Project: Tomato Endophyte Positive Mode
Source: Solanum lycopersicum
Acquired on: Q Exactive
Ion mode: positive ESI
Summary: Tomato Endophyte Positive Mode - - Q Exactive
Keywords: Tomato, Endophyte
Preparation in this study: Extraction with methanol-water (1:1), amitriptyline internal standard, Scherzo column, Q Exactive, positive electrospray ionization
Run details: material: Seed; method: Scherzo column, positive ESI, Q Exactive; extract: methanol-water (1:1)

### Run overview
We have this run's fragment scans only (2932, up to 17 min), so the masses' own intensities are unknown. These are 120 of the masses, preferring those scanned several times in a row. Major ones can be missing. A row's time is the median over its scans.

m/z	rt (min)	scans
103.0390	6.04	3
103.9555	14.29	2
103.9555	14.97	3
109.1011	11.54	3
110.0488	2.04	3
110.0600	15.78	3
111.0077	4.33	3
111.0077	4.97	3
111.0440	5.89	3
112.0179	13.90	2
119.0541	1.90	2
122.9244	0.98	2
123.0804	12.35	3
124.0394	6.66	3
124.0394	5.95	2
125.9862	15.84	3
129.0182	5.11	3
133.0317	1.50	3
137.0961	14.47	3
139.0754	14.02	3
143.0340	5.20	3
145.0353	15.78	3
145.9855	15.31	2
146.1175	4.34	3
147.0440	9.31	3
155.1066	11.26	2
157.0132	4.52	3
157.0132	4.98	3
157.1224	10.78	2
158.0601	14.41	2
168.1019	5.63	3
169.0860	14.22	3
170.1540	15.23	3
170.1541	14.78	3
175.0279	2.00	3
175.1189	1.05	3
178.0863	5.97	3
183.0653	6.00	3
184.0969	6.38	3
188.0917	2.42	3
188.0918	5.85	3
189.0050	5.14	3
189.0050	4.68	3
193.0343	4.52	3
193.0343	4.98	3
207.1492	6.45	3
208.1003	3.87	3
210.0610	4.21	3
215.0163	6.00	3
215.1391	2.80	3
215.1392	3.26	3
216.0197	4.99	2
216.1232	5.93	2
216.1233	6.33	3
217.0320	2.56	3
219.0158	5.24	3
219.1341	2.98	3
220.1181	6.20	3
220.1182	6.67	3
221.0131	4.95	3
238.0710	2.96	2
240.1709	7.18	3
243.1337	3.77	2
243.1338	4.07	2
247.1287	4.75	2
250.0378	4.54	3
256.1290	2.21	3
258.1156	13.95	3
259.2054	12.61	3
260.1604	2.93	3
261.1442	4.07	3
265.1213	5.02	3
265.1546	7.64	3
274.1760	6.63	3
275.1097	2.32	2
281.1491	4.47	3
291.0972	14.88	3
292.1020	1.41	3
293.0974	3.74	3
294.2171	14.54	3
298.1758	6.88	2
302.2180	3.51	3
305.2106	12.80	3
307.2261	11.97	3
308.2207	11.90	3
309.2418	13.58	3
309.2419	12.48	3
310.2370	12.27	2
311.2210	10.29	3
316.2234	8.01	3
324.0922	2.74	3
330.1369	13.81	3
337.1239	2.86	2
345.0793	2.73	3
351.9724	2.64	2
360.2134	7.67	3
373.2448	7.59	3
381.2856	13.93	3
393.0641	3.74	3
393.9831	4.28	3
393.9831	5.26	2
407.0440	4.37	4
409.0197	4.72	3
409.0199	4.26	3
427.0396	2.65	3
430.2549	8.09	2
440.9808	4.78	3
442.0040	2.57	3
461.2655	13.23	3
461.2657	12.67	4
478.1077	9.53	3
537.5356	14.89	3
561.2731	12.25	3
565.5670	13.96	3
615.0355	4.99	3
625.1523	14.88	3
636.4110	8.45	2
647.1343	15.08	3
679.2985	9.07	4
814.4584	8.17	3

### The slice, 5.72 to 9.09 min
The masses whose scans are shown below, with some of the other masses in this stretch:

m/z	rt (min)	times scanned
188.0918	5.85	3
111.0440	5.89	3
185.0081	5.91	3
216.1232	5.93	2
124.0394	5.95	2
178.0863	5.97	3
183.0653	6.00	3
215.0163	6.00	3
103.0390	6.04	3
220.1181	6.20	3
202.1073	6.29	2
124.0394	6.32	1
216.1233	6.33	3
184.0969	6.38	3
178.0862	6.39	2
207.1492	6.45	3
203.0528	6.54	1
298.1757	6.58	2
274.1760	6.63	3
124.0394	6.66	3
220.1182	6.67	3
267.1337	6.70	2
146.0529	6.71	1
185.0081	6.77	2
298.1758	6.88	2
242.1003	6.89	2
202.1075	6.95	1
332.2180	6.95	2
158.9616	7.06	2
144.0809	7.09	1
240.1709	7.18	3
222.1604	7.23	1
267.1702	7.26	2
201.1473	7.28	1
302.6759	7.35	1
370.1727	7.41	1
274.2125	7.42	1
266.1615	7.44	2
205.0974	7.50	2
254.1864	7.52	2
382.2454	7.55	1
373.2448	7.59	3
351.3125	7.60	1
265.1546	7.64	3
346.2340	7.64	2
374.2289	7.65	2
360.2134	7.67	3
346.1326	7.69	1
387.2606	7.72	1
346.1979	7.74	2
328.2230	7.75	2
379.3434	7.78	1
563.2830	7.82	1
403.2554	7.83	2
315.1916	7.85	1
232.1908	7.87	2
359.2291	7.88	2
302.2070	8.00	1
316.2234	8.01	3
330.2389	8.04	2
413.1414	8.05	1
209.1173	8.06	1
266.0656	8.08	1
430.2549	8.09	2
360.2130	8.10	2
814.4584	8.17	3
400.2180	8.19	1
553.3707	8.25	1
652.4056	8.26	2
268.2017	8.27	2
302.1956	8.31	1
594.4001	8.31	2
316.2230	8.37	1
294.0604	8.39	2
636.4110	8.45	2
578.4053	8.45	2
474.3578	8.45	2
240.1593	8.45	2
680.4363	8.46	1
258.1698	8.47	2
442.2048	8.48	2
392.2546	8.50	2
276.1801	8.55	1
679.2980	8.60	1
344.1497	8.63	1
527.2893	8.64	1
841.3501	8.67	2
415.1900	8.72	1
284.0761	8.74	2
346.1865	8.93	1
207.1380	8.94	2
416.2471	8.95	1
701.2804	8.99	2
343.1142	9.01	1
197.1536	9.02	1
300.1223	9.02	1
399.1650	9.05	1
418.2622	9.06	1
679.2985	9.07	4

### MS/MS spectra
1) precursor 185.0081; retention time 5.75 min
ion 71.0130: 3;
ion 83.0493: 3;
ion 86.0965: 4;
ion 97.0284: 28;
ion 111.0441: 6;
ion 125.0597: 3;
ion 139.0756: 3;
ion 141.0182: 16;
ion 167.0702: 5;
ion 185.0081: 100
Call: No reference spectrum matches. No formula scored well. Neutral losses: CO2 to 141.0182. Low-mass fragments fit 97.0284 C5H5O2+, 71.0130 C3H3O2+.

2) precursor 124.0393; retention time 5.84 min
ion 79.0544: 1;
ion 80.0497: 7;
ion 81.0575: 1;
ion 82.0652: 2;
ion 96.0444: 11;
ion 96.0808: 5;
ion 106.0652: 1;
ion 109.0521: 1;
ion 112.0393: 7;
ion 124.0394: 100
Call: Likely formula C6H5NO2 ([M+H]+, ion C6H6NO2+). Confidence 0.77.
Peak formulas, by exact mass:
  80.0497 = C5H6N+ loss of CO2
  96.0444 = C5H6NO+ loss of CO
  124.0394 = C6H6NO2+ (precursor)

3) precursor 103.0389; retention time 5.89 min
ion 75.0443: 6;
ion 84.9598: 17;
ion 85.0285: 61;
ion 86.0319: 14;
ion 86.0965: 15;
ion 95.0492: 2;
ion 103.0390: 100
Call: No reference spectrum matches. No formula scored well. Neutral losses: H2O to 85.0285. Low-mass fragments fit 85.0285 C4H5O2+, 75.0443 C3H7O2+.

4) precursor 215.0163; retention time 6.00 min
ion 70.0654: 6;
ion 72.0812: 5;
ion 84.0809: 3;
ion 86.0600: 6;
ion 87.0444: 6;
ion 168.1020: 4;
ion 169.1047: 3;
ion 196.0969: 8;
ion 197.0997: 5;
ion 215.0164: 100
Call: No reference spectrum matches. No formula scored well. Low-mass fragments fit 87.0444 C4H7O2+.

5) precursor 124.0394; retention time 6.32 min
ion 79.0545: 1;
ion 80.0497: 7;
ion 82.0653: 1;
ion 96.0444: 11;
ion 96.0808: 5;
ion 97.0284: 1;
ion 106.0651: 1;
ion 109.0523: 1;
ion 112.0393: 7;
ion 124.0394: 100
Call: Likely formula C6H5NO2 ([M+H]+, ion C6H6NO2+). Confidence 0.77.
Peak formulas, by exact mass:
  80.0497 = C5H6N+ loss of CO2
  96.0444 = C5H6NO+ loss of CO
  97.0284 = C5H5O2+ loss of HCN
  124.0394 = C6H6NO2+ (precursor)

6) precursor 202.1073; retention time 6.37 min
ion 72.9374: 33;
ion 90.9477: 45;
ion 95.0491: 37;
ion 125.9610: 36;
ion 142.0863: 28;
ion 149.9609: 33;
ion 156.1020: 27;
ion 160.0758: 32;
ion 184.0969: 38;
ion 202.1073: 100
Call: Best ion formula, uncertain: C9H16NO4+.

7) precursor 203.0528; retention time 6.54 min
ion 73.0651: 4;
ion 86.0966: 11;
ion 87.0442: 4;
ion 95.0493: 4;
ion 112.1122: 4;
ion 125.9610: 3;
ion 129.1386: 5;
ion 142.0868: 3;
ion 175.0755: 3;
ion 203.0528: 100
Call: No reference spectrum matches. No formula scored well. Low-mass fragments fit 87.0442 C4H7O2+, 73.0651 C4H9O+.

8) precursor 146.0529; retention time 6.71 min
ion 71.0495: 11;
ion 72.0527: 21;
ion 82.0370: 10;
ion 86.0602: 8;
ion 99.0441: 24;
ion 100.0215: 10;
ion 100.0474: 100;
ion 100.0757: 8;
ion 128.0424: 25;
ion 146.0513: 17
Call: The ion is C6H9O4+. What was isolated is the M+1 isotope of that ion.

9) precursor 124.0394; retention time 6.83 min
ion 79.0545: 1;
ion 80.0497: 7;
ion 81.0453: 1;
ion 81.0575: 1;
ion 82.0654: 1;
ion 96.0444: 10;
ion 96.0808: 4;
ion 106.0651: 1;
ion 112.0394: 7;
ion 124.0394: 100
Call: Likely formula C6H5NO2 ([M+H]+, ion C6H6NO2+). Confidence 0.77.
Peak formulas, by exact mass:
  80.0497 = C5H6N+ loss of CO2
  96.0444 = C5H6NO+ loss of CO
  124.0394 = C6H6NO2+ (precursor)

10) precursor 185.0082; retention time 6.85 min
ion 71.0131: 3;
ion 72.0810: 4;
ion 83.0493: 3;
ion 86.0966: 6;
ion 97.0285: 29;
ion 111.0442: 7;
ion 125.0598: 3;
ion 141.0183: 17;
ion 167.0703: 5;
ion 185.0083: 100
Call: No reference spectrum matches. No formula scored well. Neutral losses: CO2 to 141.0183. Low-mass fragments fit 97.0285 C5H5O2+, 71.0131 C3H3O2+.

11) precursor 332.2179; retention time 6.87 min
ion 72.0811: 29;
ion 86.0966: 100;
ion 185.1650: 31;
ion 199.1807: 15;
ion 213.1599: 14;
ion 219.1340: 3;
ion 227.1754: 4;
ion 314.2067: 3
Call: Likely formula C15H29N3O5 ([M+H]+, ion C15H30N3O5+). Confidence 0.99. Class: Polypeptides.
Structure candidates for C15H29N3O5 [M+H]+, most likely first:
  Ile-Ile-Ser, CCC(C)C(N)C(=O)NC(C(=O)NC(CO)C(=O)O)C(C)CC, p=9%
  Ile-Leu-Ser, CCC(C)C(N)C(=O)NC(CC(C)C)C(=O)NC(CO)C(=O)O, p=8%
  Leu-Ile-Ser, CCC(C)C(NC(=O)C(N)CC(C)C)C(=O)NC(CO)C(=O)O, p=7%
  Leu-Leu-Ser, CC(C)CC(N)C(=O)NC(CC(C)C)C(=O)NC(CO)C(=O)O, p=5%
  none of these, p=71%
Peak formulas, by exact mass:
  72.0811 = C4H10N+
  86.0966 = C5H12N+
  185.1650 = C10H21N2O+
  199.1807 = C11H23N2O+
  213.1599 = C11H21N2O2+
  227.1754 = C12H23N2O2+

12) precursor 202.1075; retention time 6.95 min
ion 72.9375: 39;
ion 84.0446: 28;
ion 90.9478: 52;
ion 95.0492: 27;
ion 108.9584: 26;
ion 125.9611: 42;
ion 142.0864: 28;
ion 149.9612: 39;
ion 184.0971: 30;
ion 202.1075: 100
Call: Best ion formula, uncertain: C9H16NO4+.

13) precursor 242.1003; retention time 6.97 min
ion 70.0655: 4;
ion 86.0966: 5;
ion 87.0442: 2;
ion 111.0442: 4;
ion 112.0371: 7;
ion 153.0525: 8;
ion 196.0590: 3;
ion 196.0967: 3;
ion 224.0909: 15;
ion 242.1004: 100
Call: The ion is C9H17NNaO5+. Confidence 1.00.
Peak formulas, by exact mass:
  70.0655 = C4H8N+
  86.0966 = C5H12N+
  87.0442 = C4H7O2+
  111.0442 = C6H7O2+
  112.0371 = C3H7NNaO2+
  153.0525 = C6H10NaO3+ loss of C3H7NO2
  196.0590 = C7H11NNaO4+ loss of C2H6O
  242.1004 = C9H17NNaO5+ (precursor)

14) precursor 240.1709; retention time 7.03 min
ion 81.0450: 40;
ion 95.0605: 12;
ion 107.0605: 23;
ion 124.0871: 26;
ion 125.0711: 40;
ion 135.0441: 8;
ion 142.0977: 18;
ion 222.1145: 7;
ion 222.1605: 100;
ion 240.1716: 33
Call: Likely CCCCCC(=O)NC(CO)Cc1cnc[nH]1 (C12H21N3O2, [M+H]+). Confidence 0.73. Class: Fatty Acyls.
Structure candidates for C12H21N3O2 [M+H]+, most likely first:
  CCCCCC(=O)NC(CO)Cc1cnc[nH]1, p=73%
  none of these, p=27%
Peak formulas, by exact mass:
  81.0450 = C4H5N2+ from *Cc1cnc[nH]1
  95.0605 = C5H7N2+
  107.0605 = C6H7N2+
  124.0871 = C6H10N3+
  125.0711 = C6H9N2O+ from *C(CO)Cc1cnc[nH]1
  142.0977 = C6H12N3O+ from *NC(CO)Cc1cnc[nH]1
  222.1605 = C12H20N3O+ loss of H2O
  240.1716 = C12H22N3O2+ (precursor)

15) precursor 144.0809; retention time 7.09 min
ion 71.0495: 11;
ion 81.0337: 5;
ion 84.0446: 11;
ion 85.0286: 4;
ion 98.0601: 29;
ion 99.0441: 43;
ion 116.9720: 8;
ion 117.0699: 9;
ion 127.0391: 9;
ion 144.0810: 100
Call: Best ion formula, uncertain: C10H10N+.

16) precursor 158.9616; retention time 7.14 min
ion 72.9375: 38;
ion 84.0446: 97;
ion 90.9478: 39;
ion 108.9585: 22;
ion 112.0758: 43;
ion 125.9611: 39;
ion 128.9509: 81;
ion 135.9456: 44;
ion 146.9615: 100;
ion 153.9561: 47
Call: Reads as salt cluster ion. Confidence 0.80.

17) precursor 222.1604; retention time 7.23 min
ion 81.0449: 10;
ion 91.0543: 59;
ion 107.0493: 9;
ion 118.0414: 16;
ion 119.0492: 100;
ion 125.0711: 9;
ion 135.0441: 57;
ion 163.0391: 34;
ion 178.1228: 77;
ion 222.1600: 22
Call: Best ion formula, uncertain: C12H20N3O+. This ion alone may not settle the call. Confidence 0.87.
Peak formulas, by exact mass:
  81.0449 = C4H5N2+
  91.0543 = C7H7+
  107.0493 = C7H7O+
  118.0414 = C8H6O+•
  119.0492 = C8H7O+
  125.0711 = C6H9N2O+ loss of C6H11N
  178.1228 = C11H16NO+ loss of CH4N2
  222.1600 = C12H20N3O+ (precursor)

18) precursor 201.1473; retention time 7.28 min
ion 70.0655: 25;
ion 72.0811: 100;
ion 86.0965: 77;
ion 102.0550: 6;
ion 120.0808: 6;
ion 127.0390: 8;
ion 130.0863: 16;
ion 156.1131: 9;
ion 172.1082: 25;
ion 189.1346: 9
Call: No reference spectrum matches. No formula scored well. Low-mass fragments fit 172.1082 C7H14N3O2+, 156.1131 C7H14N3O+, 130.0863 C6H12NO2+.

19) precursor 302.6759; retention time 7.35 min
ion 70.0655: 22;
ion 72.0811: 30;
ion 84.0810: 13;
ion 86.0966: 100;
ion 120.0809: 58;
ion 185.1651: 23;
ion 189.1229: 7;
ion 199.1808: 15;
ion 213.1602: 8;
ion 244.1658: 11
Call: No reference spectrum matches. No formula scored well. Low-mass fragments fit 86.0966 C5H12N+, 84.0810 C5H10N+, 72.0811 C4H10N+, 70.0655 C4H8N+. Commonly read as 86.0966 (leucine or isoleucine immonium), 70.0655 (proline immonium), though other structures fit.

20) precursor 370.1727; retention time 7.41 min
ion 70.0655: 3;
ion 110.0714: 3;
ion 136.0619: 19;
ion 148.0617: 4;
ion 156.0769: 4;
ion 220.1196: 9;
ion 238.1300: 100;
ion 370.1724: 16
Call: [M+H]+ of C15H23N5O6; a weak lead is CC(C)(O)C(O)CNc1ncnc2c1ncn2C1OC(CO)C(O)C1O or something close to it. Confidence 0.52. Class: Purine nucleosides.
Structure candidates for C15H23N5O6 [M+H]+, most likely first:
  CC(C)(O)C(O)CNc1ncnc2c1ncn2C1OC(CO)C(O)C1O, p=18%
  OCC(CO)CCNc1ncnc2c1ncn2C1OC(CO)C(O)C1O (in silico), p=7%
  CC(O)(CO)CCNc1ncnc2c1ncn2C1OC(CO)C(O)C1O (in silico), p=4%
  none of these, p=71%
Peak formulas, by exact mass:
  136.0619 = C5H6N5+
  220.1196 = C10H14N5O+
  238.1300 = C10H16N5O2+
  370.1724 = C15H24N5O6+ (precursor)

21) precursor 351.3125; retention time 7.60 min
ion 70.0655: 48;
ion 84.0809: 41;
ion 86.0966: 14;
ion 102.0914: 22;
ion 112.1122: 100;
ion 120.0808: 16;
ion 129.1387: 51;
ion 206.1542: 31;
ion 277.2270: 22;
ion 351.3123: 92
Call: Likely formula C20H38N4O ([M+H]+, ion C20H39N4O+). Confidence 0.70.
Peak formulas, by exact mass:
  70.0655 = C4H8N+
  84.0809 = C5H10N+
  86.0966 = C5H12N+
  102.0914 = C5H12NO+
  112.1122 = C7H14N+
  120.0808 = C8H10N+
  129.1387 = C7H17N2+
  206.1542 = C13H20NO+
  277.2270 = C17H29N2O+ loss of C3H10N2
  351.3123 = C20H39N4O+ (precursor)

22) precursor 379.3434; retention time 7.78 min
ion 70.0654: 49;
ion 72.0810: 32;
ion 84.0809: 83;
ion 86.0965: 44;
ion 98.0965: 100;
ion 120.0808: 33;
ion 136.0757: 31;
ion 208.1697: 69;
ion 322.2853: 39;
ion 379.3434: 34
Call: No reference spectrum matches. Tentative formulas, best first: C22H43N4O+ 0.17. Low-mass fragments fit 136.0757 C8H10NO+, 120.0808 C8H10N+, 98.0965 C6H12N+, 86.0965 C5H12N+, 84.0809 C5H10N+, 72.0810 C4H10N+, 70.0654 C4H8N+. Commonly read as 136.0757 (tyrosine immonium), 120.0808 (phenylalanine immonium), 86.0965 (leucine or isoleucine immonium), though other structures fit.

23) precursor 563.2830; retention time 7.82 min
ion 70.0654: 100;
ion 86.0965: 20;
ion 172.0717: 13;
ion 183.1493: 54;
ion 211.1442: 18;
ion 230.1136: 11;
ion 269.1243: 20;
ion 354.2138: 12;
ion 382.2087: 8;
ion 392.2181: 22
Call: Best ion formula, uncertain: C26H39N6O8+. Confidence 0.83.
Peak formulas, by exact mass:
  70.0654 = C4H8N+
  86.0965 = C5H12N+
  172.0717 = C6H10N3O3+
  183.1493 = C10H19N2O+
  211.1442 = C11H19N2O2+
  230.1136 = C9H16N3O4+
  382.2087 = C17H28N5O5+
  392.2181 = C20H30N3O5+

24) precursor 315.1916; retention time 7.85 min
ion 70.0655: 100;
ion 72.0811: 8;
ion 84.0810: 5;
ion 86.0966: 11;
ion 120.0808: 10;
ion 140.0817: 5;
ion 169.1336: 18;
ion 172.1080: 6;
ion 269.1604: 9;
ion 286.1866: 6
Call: Best ion formula, uncertain: C15H27N2O5+. Confidence 0.59. Class: Carboxylic acids and derivatives.
Peak formulas, by exact mass:
  70.0655 = C4H8N+
  72.0811 = C4H10N+
  84.0810 = C5H10N+
  86.0966 = C5H12N+
  120.0808 = C8H10N+
  169.1336 = C9H17N2O+

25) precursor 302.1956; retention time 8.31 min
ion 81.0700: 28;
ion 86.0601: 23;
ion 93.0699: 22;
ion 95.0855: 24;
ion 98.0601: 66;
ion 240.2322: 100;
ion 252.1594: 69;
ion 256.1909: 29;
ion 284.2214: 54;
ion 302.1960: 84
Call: Likely formula C15H27NO5 ([M+H]+, ion C15H28NO5+). Confidence 0.92. Class: Carboxylic acids and derivatives.
Peak formulas, by exact mass:
  81.0700 = C6H9+
  86.0601 = C4H8NO+
  93.0699 = C7H9+
  95.0855 = C7H11+
  98.0601 = C5H8NO+
  252.1594 = C14H22NO3+
  256.1909 = C14H26NO3+ loss of CH2O2
  302.1960 = C15H28NO5+ (precursor)

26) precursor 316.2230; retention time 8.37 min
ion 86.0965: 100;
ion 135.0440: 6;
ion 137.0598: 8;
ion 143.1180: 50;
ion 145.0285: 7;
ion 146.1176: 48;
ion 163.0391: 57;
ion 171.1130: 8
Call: Likely formula C15H29N3O4 ([M+H]+, ion C15H30N3O4+). This scan alone may not settle the call. Confidence 0.92.
Peak formulas, by exact mass:
  86.0965 = C5H12N+
  135.0440 = C8H7O2+
  137.0598 = C8H9O2+
  143.1180 = C7H15N2O+
  145.0285 = C9H5O2+
  146.1176 = C7H16NO2+
  163.0391 = C9H7O3+
  171.1130 = C8H15N2O2+

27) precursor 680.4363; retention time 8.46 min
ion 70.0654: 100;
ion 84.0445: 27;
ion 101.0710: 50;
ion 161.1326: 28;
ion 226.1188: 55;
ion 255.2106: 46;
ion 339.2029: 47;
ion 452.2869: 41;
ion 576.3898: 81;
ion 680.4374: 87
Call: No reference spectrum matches. No formula scored well. Low-mass fragments fit 161.1326 C12H17+, 101.0710 C4H9N2O+, 84.0445 C4H6NO+, 70.0654 C4H8N+. Commonly read as 84.0445 (glutamate or glutamine fragment), 70.0654 (proline immonium), though other structures fit.

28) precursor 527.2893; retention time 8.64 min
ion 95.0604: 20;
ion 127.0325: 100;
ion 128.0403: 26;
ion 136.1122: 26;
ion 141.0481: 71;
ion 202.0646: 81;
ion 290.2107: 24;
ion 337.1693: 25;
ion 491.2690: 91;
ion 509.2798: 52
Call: Best ion formula, uncertain: C25H43N4O6S+. Confidence 0.53.
Peak formulas, by exact mass:
  95.0604 = C5H7N2+
  127.0325 = C5H7N2S+
  136.1122 = C9H14N+
  141.0481 = C6H9N2S+
  290.2107 = C18H28NO2+
  491.2690 = C25H39N4O4S+ loss of 2 H2O
  509.2798 = C25H41N4O5S+ loss of H2O

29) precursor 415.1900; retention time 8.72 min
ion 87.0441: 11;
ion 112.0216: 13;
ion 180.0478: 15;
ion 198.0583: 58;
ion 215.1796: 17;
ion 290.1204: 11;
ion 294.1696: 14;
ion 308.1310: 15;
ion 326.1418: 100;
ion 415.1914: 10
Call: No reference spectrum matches. Tentative formulas, best first: C19H31N2O6S+ 0.57. Under C19H31N2O6S+: fragment formulas: 326.1418 C16H24NO4S+, 308.1310 C16H22NO3S+, 294.1696 C16H24NO4+, 290.1204 C16H20NO2S+, 215.1796 C16H23+, 198.0583 C9H12NO2S+, 180.0478 C9H10NOS+, 112.0216 C5H6NS+, 87.0441 C4H7O2+.

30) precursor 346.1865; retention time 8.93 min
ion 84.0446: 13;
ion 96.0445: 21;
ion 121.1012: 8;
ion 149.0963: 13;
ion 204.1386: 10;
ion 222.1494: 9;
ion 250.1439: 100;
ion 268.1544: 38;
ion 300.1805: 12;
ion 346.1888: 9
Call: The ion is C16H28NO7+. Confidence 1.00. Class: Carboxylic acids and derivatives.
Peak formulas, by exact mass:
  84.0446 = C4H6NO+
  96.0445 = C5H6NO+
  121.1012 = C9H13+
  149.0963 = C10H13O+
  204.1386 = C13H18NO+
  222.1494 = C13H20NO2+
  250.1439 = C14H20NO3+
  268.1544 = C14H22NO4+ loss of C2H6O3
  300.1805 = C15H26NO5+ loss of CH2O2
  346.1888 = C16H28NO7+ (precursor)

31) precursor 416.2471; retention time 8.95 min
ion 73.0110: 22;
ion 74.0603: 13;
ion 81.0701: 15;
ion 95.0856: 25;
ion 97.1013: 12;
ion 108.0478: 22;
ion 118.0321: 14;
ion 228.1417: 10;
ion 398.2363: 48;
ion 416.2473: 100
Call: Best ion formula, uncertain: C21H38NO5S+. Confidence 0.53.
Peak formulas, by exact mass:
  73.0110 = C3H5S+
  74.0603 = C3H8NO+
  81.0701 = C6H9+
  95.0856 = C7H11+
  97.1013 = C7H13+
  108.0478 = C3H10NOS+
  118.0321 = C4H8NOS+
  228.1417 = C12H22NOS+
  398.2363 = C21H36NO4S+ loss of H2O
  416.2473 = C21H38NO5S+ (precursor)

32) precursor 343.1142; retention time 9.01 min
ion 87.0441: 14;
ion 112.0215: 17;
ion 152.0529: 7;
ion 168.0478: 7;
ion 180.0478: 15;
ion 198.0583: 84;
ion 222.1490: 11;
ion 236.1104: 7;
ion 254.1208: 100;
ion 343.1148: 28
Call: Best ion formula, uncertain: C15H23N2O3S2+. Confidence 0.69.
Peak formulas, by exact mass:
  87.0441 = C4H7O2+
  112.0215 = C5H6NS+
  152.0529 = C8H10NS+
  168.0478 = C8H10NOS+
  180.0478 = C9H10NOS+
  198.0583 = C9H12NO2S+
  222.1490 = C13H20NO2+
  236.1104 = C13H18NOS+
  254.1208 = C13H20NO2S+ loss of C2H3NOS
  343.1148 = C15H23N2O3S2+ (precursor)

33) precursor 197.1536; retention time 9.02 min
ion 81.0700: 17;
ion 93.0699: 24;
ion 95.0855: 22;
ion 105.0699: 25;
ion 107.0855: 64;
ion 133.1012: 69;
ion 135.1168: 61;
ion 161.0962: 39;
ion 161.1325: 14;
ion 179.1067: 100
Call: The ion is C12H21O2+. Confidence 1.00.
Peak formulas, by exact mass:
  81.0700 = C6H9+
  93.0699 = C7H9+
  95.0855 = C7H11+
  105.0699 = C8H9+
  107.0855 = C8H11+ loss of C4H10O2
  133.1012 = C10H13+
  135.1168 = C10H15+ loss of C2H6O2
  161.1325 = C12H17+ loss of 2 H2O

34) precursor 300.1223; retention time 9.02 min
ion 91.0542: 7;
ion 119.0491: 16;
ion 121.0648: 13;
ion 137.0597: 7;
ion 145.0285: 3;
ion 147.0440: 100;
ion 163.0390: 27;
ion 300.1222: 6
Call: The ion is C17H18NO4+. Confidence 1.00. Class: Cinnamic acids and derivatives.
Peak formulas, by exact mass:
  91.0542 = C7H7+
  119.0491 = C8H7O+
  121.0648 = C8H9O+
  137.0597 = C8H9O2+
  147.0440 = C9H7O2+
  163.0390 = C9H7O3+
  300.1222 = C17H18NO4+ (precursor)

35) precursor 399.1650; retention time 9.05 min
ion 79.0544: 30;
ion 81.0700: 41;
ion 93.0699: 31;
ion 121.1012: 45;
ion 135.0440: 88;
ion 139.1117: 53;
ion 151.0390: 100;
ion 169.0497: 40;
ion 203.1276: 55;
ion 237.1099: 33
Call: Likely formula C19H26O9 ([M+H]+, ion C19H27O9+). Confidence 0.82.
Peak formulas, by exact mass:
  79.0544 = C6H7+
  81.0700 = C6H9+
  93.0699 = C7H9+
  121.1012 = C9H13+
  135.0440 = C8H7O2+
  139.1117 = C9H15O+
  151.0390 = C8H7O3+
  169.0497 = C8H9O4+
  203.1276 = C10H19O4+

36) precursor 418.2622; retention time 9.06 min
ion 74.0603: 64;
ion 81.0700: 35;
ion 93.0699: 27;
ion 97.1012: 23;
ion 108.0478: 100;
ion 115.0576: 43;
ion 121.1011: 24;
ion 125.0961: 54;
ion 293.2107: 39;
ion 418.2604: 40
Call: Best ion formula, uncertain: C21H40NO5S+. Confidence 0.89.
Peak formulas, by exact mass:
  74.0603 = C3H8NO+
  81.0700 = C6H9+
  93.0699 = C7H9+
  97.1012 = C7H13+
  108.0478 = C3H10NOS+
  115.0576 = C6H11S+
  121.1011 = C9H13+
  125.0961 = C8H13O+
  293.2107 = C18H29O3+
  418.2604 = C21H40NO5S+ (precursor)

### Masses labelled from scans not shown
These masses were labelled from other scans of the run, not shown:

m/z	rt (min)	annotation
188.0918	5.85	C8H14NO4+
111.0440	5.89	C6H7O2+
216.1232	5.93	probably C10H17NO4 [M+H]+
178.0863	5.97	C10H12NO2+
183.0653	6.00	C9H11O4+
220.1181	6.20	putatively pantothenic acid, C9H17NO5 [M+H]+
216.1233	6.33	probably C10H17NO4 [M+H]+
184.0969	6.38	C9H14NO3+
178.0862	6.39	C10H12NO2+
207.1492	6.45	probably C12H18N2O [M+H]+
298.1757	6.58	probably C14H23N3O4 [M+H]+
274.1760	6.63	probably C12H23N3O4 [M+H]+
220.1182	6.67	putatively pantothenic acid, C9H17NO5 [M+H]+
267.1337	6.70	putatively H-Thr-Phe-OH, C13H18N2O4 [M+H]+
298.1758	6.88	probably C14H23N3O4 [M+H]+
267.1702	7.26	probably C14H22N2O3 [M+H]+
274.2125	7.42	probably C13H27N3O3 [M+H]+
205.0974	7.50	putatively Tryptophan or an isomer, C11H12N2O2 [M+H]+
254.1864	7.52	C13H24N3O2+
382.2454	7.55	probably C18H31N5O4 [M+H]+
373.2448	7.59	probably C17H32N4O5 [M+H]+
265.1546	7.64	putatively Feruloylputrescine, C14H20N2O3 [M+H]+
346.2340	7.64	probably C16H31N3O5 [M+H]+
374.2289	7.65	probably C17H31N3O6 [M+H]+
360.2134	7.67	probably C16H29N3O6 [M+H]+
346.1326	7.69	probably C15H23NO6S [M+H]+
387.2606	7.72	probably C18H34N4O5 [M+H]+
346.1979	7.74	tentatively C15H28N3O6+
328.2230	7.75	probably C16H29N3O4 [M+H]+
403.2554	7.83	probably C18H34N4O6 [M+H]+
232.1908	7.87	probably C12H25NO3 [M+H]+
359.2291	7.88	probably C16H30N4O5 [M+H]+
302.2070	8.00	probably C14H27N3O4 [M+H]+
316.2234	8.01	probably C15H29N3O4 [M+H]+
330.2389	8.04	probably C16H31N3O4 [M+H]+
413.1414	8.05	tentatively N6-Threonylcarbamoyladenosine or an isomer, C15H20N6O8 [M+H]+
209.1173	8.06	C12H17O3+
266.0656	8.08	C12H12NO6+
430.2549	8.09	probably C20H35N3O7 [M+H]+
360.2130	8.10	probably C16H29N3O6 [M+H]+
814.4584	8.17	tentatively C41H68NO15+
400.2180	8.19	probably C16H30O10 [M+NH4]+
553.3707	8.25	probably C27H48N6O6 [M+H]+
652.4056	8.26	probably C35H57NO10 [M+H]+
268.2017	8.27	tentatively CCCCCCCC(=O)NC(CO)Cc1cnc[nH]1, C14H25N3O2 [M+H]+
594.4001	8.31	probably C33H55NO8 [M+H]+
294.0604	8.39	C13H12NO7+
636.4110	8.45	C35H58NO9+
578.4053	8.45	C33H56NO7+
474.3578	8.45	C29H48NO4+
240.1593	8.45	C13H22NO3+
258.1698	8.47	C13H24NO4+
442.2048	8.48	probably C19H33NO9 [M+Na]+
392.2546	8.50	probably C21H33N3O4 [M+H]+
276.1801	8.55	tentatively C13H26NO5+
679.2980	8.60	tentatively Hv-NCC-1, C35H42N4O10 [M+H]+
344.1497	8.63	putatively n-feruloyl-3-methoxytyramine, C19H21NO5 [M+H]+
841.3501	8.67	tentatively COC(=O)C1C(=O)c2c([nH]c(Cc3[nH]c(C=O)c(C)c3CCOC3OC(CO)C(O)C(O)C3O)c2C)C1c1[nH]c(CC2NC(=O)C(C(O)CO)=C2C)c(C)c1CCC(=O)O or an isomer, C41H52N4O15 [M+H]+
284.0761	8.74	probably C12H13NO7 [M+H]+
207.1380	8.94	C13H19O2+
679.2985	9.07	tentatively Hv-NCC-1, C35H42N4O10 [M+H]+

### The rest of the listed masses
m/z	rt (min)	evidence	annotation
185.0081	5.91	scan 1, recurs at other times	no label (perhaps background, or a peak's tail)
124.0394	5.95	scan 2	probably C6H5NO2 [M+H]+
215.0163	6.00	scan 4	no label
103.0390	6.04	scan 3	no label
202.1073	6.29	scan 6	tentatively C9H16NO4+
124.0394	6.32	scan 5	probably C6H5NO2 [M+H]+
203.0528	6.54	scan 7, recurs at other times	no label (perhaps background, or a peak's tail)
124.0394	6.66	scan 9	probably C6H5NO2 [M+H]+
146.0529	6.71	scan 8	perhaps an isotope peak of C6H9O4+
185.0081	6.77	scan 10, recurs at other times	no label (perhaps background, or a peak's tail)
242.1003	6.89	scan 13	C9H17NNaO5+
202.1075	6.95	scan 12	tentatively C9H16NO4+
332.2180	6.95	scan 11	probably C15H29N3O5 [M+H]+
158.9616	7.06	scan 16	probably a salt cluster ion
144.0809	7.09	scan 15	tentatively C10H10N+
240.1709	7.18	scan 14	likely CCCCCC(=O)NC(CO)Cc1cnc[nH]1, C12H21N3O2 [M+H]+
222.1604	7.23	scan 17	tentatively C12H20N3O+
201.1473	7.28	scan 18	no label
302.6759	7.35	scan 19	no label
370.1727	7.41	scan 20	tentatively CC(C)(O)C(O)CNc1ncnc2c1ncn2C1OC(CO)C(O)C1O or an isomer, C15H23N5O6 [M+H]+
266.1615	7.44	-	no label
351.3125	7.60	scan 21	probably C20H38N4O [M+H]+
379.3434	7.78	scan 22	no label
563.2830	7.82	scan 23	tentatively C26H39N6O8+
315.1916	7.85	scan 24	tentatively C15H27N2O5+
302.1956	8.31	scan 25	probably C15H27NO5 [M+H]+
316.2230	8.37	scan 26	probably C15H29N3O4 [M+H]+
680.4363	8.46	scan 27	no label
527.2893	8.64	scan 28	tentatively C25H43N4O6S+
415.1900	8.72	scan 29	no label
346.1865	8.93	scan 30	C16H28NO7+
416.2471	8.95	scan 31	tentatively C21H38NO5S+
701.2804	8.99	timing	probably [M+Na]+ of the molecule that gives 679.2985 (tentatively Hv-NCC-1)
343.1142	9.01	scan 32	tentatively C15H23N2O3S2+
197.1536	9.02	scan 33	C12H21O2+
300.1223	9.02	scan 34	C17H18NO4+
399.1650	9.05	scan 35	probably C19H26O9 [M+H]+
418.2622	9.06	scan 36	tentatively C21H40NO5S+

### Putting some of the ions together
- At 9.07 min, 2 masses probably come from one molecule, tentatively Hv-NCC-1 (C35H42N4O10): 679.2985 [M+H]+ and 701.2804 [M+Na]+.